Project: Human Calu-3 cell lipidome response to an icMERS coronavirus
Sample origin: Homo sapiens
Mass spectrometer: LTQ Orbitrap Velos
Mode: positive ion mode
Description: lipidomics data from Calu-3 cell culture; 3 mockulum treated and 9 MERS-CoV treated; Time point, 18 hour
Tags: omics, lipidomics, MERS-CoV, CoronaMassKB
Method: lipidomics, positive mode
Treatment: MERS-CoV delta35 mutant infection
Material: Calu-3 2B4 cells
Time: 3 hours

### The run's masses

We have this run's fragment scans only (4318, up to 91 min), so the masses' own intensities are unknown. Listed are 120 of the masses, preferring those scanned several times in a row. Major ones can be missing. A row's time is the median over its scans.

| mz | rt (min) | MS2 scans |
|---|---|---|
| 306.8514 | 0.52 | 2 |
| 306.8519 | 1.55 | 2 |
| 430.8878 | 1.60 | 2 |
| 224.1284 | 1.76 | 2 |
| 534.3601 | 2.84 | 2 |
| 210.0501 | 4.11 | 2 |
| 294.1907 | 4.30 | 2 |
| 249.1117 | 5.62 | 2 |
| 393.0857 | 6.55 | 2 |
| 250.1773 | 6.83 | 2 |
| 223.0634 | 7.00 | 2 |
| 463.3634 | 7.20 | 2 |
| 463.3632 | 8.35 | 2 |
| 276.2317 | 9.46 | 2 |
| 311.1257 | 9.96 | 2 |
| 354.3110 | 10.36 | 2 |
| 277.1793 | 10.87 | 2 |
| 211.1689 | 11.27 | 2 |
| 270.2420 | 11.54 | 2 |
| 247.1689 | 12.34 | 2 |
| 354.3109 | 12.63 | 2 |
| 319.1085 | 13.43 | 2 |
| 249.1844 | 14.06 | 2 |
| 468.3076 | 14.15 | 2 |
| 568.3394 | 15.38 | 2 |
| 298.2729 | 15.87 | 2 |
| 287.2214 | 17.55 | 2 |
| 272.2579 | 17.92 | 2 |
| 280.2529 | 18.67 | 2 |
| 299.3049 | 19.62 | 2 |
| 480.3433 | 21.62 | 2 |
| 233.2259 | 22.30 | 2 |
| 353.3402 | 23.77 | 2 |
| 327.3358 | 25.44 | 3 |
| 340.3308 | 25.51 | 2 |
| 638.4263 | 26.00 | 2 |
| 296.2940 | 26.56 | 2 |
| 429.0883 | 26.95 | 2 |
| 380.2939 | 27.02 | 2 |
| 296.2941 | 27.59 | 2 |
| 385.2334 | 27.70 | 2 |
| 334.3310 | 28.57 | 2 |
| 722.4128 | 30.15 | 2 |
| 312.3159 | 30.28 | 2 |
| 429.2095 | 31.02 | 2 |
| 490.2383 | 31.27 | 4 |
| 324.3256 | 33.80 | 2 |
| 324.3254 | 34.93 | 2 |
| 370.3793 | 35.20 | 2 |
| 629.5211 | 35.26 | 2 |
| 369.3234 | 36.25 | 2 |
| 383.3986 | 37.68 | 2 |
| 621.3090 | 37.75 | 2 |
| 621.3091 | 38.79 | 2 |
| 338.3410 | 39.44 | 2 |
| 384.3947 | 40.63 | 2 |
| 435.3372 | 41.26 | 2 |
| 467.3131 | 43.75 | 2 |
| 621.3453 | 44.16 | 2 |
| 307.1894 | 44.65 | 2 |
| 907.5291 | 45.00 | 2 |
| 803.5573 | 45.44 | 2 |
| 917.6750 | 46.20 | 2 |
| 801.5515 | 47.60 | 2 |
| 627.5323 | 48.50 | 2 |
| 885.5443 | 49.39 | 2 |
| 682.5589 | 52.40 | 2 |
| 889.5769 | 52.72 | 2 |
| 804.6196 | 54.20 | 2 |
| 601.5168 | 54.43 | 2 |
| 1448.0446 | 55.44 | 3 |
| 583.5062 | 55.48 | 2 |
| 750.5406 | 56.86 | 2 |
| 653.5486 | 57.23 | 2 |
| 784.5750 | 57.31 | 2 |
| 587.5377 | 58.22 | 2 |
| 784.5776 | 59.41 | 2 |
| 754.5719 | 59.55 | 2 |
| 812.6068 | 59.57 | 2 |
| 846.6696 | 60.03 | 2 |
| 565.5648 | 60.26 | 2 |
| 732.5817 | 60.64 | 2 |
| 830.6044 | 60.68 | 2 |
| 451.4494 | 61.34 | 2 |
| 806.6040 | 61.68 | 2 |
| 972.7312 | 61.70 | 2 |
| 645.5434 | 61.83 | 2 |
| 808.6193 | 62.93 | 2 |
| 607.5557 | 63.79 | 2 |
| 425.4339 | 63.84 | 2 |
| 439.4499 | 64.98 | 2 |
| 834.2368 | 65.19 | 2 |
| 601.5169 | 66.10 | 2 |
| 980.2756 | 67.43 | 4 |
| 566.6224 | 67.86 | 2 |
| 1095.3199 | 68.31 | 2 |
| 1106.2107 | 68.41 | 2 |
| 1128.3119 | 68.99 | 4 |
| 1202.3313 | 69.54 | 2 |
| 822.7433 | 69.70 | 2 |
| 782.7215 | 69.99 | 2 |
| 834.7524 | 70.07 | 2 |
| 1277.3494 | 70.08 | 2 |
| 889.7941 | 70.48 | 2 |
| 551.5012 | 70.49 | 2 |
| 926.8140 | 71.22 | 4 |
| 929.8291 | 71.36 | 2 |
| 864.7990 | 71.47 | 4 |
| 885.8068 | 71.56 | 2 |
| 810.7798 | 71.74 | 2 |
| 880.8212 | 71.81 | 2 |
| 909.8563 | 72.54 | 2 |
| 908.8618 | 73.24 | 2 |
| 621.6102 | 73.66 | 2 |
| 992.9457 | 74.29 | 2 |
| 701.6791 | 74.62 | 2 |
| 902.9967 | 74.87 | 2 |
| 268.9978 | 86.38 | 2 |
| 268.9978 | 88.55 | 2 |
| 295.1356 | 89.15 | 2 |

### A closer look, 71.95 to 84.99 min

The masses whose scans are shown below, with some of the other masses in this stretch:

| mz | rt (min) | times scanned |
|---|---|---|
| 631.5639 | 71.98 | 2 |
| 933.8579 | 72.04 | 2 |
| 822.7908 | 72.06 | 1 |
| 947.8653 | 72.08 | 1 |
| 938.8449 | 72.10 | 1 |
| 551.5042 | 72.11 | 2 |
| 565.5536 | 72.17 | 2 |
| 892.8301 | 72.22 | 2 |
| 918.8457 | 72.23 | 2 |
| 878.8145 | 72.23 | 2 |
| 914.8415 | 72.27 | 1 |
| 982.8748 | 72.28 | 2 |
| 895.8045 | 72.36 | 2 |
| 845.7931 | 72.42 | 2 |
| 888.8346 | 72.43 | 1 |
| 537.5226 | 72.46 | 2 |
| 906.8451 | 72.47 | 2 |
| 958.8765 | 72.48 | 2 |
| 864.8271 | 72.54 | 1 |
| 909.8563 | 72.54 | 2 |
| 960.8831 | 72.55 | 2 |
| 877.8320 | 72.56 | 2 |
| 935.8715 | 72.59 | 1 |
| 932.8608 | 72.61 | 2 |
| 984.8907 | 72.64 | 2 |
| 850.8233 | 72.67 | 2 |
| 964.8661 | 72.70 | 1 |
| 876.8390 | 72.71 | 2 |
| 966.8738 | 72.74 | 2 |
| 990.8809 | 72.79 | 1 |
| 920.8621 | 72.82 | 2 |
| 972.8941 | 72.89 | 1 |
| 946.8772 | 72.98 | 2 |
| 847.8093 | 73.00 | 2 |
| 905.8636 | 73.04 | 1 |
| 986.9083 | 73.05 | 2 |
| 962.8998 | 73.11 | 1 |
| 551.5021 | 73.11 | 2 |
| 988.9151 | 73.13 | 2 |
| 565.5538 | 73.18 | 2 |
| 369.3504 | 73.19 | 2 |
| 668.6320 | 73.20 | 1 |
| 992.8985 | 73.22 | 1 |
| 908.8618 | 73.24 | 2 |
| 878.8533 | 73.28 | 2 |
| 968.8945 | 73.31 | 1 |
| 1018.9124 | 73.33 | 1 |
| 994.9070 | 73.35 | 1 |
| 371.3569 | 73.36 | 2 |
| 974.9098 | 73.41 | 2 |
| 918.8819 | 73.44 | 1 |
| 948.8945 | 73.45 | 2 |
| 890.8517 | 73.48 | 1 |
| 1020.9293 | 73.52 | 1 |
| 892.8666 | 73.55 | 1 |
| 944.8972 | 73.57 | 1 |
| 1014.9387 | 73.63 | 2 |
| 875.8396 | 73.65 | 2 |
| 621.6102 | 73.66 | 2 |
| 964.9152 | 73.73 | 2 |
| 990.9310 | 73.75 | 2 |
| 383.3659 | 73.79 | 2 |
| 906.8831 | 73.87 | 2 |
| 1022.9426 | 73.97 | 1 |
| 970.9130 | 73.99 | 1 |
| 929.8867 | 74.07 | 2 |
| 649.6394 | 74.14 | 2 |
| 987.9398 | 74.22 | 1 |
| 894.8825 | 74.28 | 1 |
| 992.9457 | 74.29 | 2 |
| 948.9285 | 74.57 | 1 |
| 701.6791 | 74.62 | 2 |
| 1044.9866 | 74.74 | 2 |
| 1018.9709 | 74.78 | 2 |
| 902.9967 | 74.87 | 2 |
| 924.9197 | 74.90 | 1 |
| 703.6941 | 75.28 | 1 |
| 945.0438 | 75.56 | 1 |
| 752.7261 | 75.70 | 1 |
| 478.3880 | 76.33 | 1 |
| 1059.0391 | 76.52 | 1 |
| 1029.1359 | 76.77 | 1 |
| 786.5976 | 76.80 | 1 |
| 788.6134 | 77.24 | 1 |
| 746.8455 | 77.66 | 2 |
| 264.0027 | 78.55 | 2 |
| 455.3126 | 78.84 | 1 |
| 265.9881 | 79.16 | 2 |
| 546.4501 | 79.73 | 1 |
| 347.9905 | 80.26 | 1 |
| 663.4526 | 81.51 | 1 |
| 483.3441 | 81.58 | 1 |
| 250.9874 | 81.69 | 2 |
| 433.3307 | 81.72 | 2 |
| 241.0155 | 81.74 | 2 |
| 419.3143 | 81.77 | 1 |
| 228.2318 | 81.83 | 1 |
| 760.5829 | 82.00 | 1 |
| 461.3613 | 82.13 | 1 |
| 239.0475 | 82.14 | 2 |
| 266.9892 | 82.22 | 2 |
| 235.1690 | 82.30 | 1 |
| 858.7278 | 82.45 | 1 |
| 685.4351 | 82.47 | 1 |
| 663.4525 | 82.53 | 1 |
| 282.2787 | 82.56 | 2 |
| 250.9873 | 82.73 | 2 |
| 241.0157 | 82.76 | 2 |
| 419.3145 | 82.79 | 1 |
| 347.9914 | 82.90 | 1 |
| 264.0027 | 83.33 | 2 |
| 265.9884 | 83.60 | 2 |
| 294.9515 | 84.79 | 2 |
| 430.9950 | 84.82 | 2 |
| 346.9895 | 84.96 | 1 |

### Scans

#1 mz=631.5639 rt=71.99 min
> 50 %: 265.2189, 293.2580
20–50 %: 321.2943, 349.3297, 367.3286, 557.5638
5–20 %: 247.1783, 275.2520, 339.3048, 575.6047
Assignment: Composition C41H75O4+; not identified further. This scan alone may not settle the call.

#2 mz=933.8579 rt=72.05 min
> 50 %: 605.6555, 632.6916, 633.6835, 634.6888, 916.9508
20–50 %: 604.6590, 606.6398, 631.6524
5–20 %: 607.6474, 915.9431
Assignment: Best ion formula, uncertain: C58H113N2O6+. This ion alone may not settle the call.

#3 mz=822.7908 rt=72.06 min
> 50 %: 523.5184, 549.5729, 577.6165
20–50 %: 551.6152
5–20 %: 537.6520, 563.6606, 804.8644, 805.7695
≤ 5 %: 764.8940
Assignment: Best ion formula, uncertain: C52H104NO5+. This scan alone may not settle the call.

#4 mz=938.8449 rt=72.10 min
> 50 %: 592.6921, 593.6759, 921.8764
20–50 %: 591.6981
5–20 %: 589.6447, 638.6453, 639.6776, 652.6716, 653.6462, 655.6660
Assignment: Best ion formula, uncertain: C61H110NO5+. The selected precursor is its M+2 isotope peak.

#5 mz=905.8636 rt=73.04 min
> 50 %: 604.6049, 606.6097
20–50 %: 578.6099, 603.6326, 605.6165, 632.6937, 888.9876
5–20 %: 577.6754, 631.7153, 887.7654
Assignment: Best ion formula, uncertain: C57H113N2O5+. This scan alone may not settle the call.

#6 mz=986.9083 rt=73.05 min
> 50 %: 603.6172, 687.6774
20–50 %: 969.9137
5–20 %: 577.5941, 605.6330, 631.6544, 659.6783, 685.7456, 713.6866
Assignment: Composition C63H120NO6+; not identified further. This scan alone may not settle the call.

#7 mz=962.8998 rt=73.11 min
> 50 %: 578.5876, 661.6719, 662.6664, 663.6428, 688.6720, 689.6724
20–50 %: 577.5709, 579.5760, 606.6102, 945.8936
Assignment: Best ion formula, uncertain: C61H118NO6+. The selected precursor is its M+2 isotope peak.

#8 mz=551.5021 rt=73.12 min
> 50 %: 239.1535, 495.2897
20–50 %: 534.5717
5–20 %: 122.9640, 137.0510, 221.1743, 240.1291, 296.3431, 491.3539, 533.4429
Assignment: Composition C35H67O4+; not identified further. This scan alone may not settle the call.

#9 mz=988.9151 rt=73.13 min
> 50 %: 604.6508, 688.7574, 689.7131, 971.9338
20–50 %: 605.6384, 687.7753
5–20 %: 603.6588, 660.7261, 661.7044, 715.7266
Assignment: Best ion formula, uncertain: C63H120NO6+. The selected precursor is its M+2 isotope peak.

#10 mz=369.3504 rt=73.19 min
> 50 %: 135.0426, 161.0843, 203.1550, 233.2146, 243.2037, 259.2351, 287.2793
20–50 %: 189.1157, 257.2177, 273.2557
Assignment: Best ion formula, uncertain: C27H45+. This scan alone may not settle the call. Some main peaks are unassigned, so the spectrum may be mixed.

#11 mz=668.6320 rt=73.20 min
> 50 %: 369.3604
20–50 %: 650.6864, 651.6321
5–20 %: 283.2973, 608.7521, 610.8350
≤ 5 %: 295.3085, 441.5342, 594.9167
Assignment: Best ion formula, uncertain: C45H82NO2+. (p = 0.66).
Assigned peaks:
  651.6321 C45H81NO+•

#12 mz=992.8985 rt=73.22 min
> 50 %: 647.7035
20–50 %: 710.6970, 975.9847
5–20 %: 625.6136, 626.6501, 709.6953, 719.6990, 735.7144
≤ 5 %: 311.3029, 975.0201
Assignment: Best ion formula, uncertain: C65H118NO5+. (p = 0.53).
Assigned peaks:
  625.6136 C40H81O4+
  647.7035 C45H91O+

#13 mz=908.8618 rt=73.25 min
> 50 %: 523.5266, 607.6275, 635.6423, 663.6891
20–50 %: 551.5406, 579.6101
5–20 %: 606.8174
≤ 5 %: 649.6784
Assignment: Composition C57H114NO6+; not identified further.

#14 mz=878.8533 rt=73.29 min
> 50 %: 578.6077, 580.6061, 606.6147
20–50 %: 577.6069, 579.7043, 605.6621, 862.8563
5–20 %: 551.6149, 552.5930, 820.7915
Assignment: Best ion formula, uncertain: C56H112NO5+. This scan alone may not settle the call.

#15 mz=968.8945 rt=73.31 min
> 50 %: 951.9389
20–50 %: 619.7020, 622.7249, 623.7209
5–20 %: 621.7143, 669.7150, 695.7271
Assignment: Best ion formula, uncertain: C63H118NO5+. This scan alone may not settle the call.

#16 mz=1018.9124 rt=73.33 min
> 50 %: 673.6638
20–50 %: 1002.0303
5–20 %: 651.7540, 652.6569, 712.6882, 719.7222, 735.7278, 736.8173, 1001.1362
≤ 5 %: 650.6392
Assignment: Best ion formula, uncertain: C67H120NO5+.
Assigned peaks:
  652.6569 C42H86NO3+
  673.6638 C49H85+

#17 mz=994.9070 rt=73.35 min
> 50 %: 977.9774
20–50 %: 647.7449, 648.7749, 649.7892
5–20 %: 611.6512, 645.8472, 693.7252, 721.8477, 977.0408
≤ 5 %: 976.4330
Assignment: Best ion formula, uncertain: C65H118NO5+. The selected precursor is its M+2 isotope peak.

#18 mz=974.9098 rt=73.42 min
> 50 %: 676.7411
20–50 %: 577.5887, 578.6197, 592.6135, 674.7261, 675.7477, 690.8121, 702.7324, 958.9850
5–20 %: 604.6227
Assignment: Best ion formula, uncertain: C62H120NO6+.

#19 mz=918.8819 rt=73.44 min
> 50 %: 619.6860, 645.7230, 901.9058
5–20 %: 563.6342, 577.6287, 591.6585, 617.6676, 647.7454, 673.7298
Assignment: Best ion formula, uncertain: C59H116NO5+. This scan alone may not settle the call.

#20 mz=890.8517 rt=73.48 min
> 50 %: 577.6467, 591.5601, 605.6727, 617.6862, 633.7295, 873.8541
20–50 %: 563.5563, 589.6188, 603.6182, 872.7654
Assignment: Best ion formula, uncertain: C57H112NO5+.

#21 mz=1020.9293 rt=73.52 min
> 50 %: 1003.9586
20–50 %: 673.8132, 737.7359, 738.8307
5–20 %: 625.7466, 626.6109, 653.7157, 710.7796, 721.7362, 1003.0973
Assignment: Best ion formula, uncertain: C67H122NO5+. This scan alone may not settle the call.

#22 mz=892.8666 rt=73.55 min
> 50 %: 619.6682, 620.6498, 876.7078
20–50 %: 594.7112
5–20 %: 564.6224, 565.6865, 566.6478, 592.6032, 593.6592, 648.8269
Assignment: Best ion formula, uncertain: C57H114NO5+.

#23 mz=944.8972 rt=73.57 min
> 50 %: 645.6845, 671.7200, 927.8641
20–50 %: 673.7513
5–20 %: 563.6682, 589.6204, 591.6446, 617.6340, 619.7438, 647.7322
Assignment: Best ion formula, uncertain: C61H118NO5+. This scan alone may not settle the call.

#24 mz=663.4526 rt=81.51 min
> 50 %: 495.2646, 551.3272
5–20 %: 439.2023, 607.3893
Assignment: [M+H]+ of C42H63O4P; best candidate, uncertain: Tris(2,4-di-tert-butylphenyl)phosphate, CC(C)(C)c1ccc(OP(=O)(Oc2ccc(C(C)(C)C)cc2C(C)(C)C)Oc2ccc(C(C)(C)C)cc2C(C)(C)C)c(C(C)(C)C)c1. (p = 0.54). Class: Organic phosphoric acids and derivatives.
Candidates for C42H63O4P [M+H]+, with the chance of each:
  Tris(2,4-di-tert-butylphenyl)phosphate, CC(C)(C)c1ccc(OP(=O)(Oc2ccc(C(C)(C)C)cc2C(C)(C)C)Oc2ccc(C(C)(C)C)cc2C(C)(C)C)c(C(C)(C)C)c1 0.54
  tris(3,5-ditert-butylphenyl) phosphate, CC(C)(C)c1cc(OP(=O)(Oc2cc(C(C)(C)C)cc(C(C)(C)C)c2)Oc2cc(C(C)(C)C)cc(C(C)(C)C)c2)cc(C(C)(C)C)c1 0.04
  other 0.42
Assigned peaks:
  439.2023 C26H32O4P+
  495.2646 C30H40O4P+
  551.3272 C34H48O4P+
  607.3893 C38H56O4P+

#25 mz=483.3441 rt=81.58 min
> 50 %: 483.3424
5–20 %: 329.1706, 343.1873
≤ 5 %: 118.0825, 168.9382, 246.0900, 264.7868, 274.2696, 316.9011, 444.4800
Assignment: C29H48NaO4+; most likely C29H48O4 as [M+Na]+. No structure assigned. (p = 0.70). Class: Benzene and substituted derivatives. This ion alone may not settle the call.
Assigned peaks:
  329.1706 C18H26NaO4+
  343.1873 C19H28NaO4+
  483.3424 C29H48NaO4+ precursor

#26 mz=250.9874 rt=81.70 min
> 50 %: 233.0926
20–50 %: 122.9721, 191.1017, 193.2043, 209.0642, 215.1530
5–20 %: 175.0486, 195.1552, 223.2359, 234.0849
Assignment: Likely inorganic or metal-containing ion. This scan alone may not settle the call. (p = 0.78)

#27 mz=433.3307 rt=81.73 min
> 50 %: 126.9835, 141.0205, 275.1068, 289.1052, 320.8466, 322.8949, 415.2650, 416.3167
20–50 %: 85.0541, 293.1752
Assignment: Best ion formula, uncertain: C27H45O4+. This scan alone may not settle the call. Some main peaks are unassigned, so the spectrum may be mixed.

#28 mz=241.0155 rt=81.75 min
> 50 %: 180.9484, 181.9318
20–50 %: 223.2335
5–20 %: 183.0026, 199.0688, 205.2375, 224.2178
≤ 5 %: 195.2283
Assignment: Likely inorganic or metal-containing ion. This scan alone may not settle the call. (p = 0.78)

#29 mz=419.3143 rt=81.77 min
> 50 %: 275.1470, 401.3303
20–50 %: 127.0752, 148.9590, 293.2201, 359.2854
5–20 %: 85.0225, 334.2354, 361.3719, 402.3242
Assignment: Best ion formula, uncertain: C26H43O4+. Some main peaks are unassigned, so the spectrum may be mixed.

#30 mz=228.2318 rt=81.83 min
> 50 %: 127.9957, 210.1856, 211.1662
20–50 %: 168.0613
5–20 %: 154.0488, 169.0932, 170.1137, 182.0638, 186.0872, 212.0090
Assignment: Best ion formula, uncertain: C14H30NO+. This scan alone may not settle the call. Some main peaks are unassigned, so the spectrum may be mixed.

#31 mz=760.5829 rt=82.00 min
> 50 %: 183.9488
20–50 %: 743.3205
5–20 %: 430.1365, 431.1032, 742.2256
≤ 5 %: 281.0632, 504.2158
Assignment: Composition C42H83NO8P+; not identified further. This scan alone may not settle the call. Some main peaks are unassigned, so the spectrum may be mixed.

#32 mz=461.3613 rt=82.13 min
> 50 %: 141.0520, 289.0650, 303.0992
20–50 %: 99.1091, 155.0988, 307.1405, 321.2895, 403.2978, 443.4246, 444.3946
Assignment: Best ion formula, uncertain: C29H49O4+. This scan alone may not settle the call. Some main peaks are unassigned, so the spectrum may be mixed.

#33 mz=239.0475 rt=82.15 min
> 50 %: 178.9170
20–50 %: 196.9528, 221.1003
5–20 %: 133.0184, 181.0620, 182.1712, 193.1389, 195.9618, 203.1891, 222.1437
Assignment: Likely inorganic or metal-containing ion. This scan alone may not settle the call. (p = 0.78)

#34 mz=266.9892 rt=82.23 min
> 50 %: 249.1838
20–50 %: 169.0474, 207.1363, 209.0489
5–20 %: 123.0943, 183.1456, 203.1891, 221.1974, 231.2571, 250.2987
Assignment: Likely inorganic or metal-containing ion. This scan alone may not settle the call. (p = 0.78)

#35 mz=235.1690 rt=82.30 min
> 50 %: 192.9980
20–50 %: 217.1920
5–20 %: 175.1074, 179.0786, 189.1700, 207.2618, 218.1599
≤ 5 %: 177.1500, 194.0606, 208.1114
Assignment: Best ion formula, uncertain: C15H23O2+. This scan alone may not settle the call. Some main peaks are unassigned, so the spectrum may be mixed.

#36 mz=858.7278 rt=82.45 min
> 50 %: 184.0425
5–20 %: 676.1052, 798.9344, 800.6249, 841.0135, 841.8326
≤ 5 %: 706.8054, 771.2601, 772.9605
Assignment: Composition C50H101NO7P+; not identified further. (p = 0.97) Class: Glycerophospholipids. This scan alone may not settle the call.

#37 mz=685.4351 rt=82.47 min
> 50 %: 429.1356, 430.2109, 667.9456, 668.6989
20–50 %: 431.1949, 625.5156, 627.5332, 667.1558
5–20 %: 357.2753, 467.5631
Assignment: Composition C42H63NaO4P+; not identified further. This ion alone may not settle the call.

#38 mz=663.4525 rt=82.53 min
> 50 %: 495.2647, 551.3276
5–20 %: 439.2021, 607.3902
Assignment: [M+H]+ of C42H63O4P; best candidate, uncertain: Tris(2,4-di-tert-butylphenyl)phosphate, CC(C)(C)c1ccc(OP(=O)(Oc2ccc(C(C)(C)C)cc2C(C)(C)C)Oc2ccc(C(C)(C)C)cc2C(C)(C)C)c(C(C)(C)C)c1. (p = 0.54). Class: Organic phosphoric acids and derivatives.
Candidates for C42H63O4P [M+H]+, with the chance of each:
  Tris(2,4-di-tert-butylphenyl)phosphate, CC(C)(C)c1ccc(OP(=O)(Oc2ccc(C(C)(C)C)cc2C(C)(C)C)Oc2ccc(C(C)(C)C)cc2C(C)(C)C)c(C(C)(C)C)c1 0.54
  tris(3,5-ditert-butylphenyl) phosphate, CC(C)(C)c1cc(OP(=O)(Oc2cc(C(C)(C)C)cc(C(C)(C)C)c2)Oc2cc(C(C)(C)C)cc(C(C)(C)C)c2)cc(C(C)(C)C)c1 0.04
  other 0.42
Assigned peaks:
  439.2021 C26H32O4P+
  495.2647 C30H40O4P+
  551.3276 C34H48O4P+
  607.3902 C38H56O4P+

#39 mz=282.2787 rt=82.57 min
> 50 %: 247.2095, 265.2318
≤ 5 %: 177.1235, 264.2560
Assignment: Best ion formula, uncertain: C18H36NO+. Some main peaks are unassigned, so the spectrum may be mixed.

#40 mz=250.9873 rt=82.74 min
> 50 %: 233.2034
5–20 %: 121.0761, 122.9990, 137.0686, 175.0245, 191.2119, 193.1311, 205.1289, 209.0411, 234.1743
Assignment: Likely inorganic or metal-containing ion. This scan alone may not settle the call. (p = 0.78)

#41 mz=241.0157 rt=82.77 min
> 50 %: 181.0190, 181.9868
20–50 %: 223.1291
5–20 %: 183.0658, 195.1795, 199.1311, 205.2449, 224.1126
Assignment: Likely inorganic or metal-containing ion. This scan alone may not settle the call. (p = 0.78)

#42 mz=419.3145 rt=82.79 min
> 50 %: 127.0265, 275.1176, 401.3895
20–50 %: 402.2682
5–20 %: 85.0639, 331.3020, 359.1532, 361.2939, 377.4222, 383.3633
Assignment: Best ion formula, uncertain: C26H43O4+. Some main peaks are unassigned, so the spectrum may be mixed.

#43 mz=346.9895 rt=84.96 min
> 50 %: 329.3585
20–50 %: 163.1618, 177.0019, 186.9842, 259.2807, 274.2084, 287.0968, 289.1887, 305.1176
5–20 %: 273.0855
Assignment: No formula scored well. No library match.

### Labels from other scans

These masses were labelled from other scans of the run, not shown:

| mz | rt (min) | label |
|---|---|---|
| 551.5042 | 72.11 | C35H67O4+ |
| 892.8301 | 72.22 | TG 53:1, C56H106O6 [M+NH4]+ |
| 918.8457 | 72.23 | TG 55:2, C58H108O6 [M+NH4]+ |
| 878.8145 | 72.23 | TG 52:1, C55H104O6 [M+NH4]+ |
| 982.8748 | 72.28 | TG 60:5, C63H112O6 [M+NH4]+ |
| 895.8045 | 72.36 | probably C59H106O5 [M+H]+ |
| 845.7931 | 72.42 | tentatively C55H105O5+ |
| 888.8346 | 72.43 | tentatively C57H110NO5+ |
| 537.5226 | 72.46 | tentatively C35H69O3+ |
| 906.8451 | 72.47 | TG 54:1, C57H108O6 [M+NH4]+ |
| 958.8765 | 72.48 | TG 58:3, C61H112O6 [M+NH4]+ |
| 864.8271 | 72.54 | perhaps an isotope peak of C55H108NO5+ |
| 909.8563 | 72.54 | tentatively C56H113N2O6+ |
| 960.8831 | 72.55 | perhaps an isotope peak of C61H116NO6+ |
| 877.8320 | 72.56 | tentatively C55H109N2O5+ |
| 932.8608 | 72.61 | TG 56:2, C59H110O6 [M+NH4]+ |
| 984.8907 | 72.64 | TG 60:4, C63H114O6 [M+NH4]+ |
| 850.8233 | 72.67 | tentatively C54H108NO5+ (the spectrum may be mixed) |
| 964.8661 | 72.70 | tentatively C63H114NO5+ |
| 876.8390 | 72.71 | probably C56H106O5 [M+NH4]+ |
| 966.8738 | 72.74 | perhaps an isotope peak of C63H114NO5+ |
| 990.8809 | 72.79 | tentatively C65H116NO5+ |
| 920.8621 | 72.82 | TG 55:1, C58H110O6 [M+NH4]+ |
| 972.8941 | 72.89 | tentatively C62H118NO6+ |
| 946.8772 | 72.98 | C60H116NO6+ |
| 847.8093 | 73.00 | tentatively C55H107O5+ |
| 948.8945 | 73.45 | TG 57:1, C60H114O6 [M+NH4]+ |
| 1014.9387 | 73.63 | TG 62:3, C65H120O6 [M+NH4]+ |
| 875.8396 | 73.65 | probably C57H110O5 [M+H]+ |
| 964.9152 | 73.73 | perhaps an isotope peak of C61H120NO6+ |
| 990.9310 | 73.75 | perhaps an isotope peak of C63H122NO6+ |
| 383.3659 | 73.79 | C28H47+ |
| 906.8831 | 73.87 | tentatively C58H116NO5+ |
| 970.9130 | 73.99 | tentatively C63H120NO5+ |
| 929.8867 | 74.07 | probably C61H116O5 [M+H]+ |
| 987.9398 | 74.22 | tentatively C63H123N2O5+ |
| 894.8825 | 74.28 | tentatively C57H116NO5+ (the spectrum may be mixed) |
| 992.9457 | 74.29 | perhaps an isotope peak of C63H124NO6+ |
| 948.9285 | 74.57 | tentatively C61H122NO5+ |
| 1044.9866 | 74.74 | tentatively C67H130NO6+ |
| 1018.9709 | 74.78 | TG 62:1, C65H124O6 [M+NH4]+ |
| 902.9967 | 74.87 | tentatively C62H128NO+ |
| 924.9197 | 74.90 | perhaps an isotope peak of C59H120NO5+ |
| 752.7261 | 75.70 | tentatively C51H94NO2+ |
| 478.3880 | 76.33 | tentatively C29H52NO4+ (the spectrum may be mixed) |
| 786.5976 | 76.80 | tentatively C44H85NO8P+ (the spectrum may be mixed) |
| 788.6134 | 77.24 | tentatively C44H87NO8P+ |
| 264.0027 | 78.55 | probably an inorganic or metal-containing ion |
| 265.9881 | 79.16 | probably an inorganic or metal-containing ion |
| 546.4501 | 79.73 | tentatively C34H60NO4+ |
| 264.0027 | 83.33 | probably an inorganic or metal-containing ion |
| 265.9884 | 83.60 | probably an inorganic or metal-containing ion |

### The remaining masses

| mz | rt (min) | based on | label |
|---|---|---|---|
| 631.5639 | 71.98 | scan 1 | probably C41H75O4+ |
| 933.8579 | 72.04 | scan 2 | tentatively C58H113N2O6+ |
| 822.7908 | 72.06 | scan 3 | tentatively C52H104NO5+ |
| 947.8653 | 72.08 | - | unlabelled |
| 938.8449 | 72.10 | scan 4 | perhaps an isotope peak of C61H110NO5+ |
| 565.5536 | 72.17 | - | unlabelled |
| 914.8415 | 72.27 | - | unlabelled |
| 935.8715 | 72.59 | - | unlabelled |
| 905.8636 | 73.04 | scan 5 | tentatively C57H113N2O5+ |
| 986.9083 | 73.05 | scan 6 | probably C63H120NO6+ |
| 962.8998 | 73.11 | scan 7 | perhaps an isotope peak of C61H118NO6+ |
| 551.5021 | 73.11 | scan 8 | probably C35H67O4+ |
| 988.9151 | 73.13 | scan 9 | perhaps an isotope peak of C63H120NO6+ |
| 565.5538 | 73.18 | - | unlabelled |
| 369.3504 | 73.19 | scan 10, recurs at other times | tentatively C27H45+ (the spectrum may be mixed) (perhaps background, or a peak's tail) |
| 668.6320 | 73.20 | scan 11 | tentatively C45H82NO2+ |
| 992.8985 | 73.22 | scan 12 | tentatively C65H118NO5+ |
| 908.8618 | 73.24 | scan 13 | probably C57H114NO6+ |
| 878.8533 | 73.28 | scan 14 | tentatively C56H112NO5+ |
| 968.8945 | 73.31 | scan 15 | tentatively C63H118NO5+ |
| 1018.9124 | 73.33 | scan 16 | tentatively C67H120NO5+ |
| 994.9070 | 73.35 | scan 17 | perhaps an isotope peak of C65H118NO5+ |
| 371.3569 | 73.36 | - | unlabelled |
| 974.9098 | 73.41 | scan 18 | tentatively C62H120NO6+ |
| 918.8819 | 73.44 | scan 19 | tentatively C59H116NO5+ |
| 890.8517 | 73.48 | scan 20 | tentatively C57H112NO5+ |
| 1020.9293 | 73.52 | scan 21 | tentatively C67H122NO5+ |
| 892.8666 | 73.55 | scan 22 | tentatively C57H114NO5+ |
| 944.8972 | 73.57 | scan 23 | tentatively C61H118NO5+ |
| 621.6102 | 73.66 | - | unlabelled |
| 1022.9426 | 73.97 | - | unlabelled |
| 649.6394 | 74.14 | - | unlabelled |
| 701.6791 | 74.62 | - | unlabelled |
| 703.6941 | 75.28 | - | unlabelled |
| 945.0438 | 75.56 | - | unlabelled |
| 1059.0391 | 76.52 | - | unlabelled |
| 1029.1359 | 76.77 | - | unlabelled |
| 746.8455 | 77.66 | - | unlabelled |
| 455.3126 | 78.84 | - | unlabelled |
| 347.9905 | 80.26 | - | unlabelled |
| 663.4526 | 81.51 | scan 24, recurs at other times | tentatively Tris(2,4-di-tert-butylphenyl)phosphate, C42H63O4P [M+H]+, usually a lab contaminant (perhaps background, or a peak's tail) |
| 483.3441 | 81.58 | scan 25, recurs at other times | probably C29H48O4 [M+Na]+ (perhaps background, or a peak's tail) |
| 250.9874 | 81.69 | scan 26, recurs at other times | probably an inorganic or metal-containing ion (perhaps background, or a peak's tail) |
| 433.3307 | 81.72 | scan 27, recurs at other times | tentatively C27H45O4+ (the spectrum may be mixed) (perhaps background, or a peak's tail) |
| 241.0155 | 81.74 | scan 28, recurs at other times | probably an inorganic or metal-containing ion (perhaps background, or a peak's tail) |
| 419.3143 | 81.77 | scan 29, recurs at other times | tentatively C26H43O4+ (the spectrum may be mixed) (perhaps background, or a peak's tail) |
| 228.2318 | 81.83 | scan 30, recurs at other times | tentatively C14H30NO+ (the spectrum may be mixed) (perhaps background, or a peak's tail) |
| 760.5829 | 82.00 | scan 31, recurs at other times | probably C42H83NO8P+ (the spectrum may be mixed) (perhaps background, or a peak's tail) |
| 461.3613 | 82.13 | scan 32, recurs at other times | tentatively C29H49O4+ (the spectrum may be mixed) (perhaps background, or a peak's tail) |
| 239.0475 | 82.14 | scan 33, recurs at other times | probably an inorganic or metal-containing ion (perhaps background, or a peak's tail) |
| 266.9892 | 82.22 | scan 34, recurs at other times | probably an inorganic or metal-containing ion (perhaps background, or a peak's tail) |
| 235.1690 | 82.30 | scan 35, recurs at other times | tentatively C15H23O2+ (the spectrum may be mixed) (perhaps background, or a peak's tail) |
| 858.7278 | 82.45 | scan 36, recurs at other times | probably C50H101NO7P+ (perhaps background, or a peak's tail) |
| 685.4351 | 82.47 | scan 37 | probably C42H63NaO4P+ |
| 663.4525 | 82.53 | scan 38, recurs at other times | tentatively Tris(2,4-di-tert-butylphenyl)phosphate, C42H63O4P [M+H]+, usually a lab contaminant (perhaps background, or a peak's tail) |
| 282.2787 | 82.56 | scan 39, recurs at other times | tentatively C18H36NO+ (the spectrum may be mixed) (perhaps background, or a peak's tail) |
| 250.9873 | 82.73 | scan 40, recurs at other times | probably an inorganic or metal-containing ion (perhaps background, or a peak's tail) |
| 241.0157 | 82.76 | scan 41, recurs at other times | probably an inorganic or metal-containing ion (perhaps background, or a peak's tail) |
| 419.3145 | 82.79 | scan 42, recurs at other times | tentatively C26H43O4+ (the spectrum may be mixed) (perhaps background, or a peak's tail) |
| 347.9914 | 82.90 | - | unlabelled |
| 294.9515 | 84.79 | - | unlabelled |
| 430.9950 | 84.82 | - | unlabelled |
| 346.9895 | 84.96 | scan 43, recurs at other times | unlabelled (perhaps background, or a peak's tail) |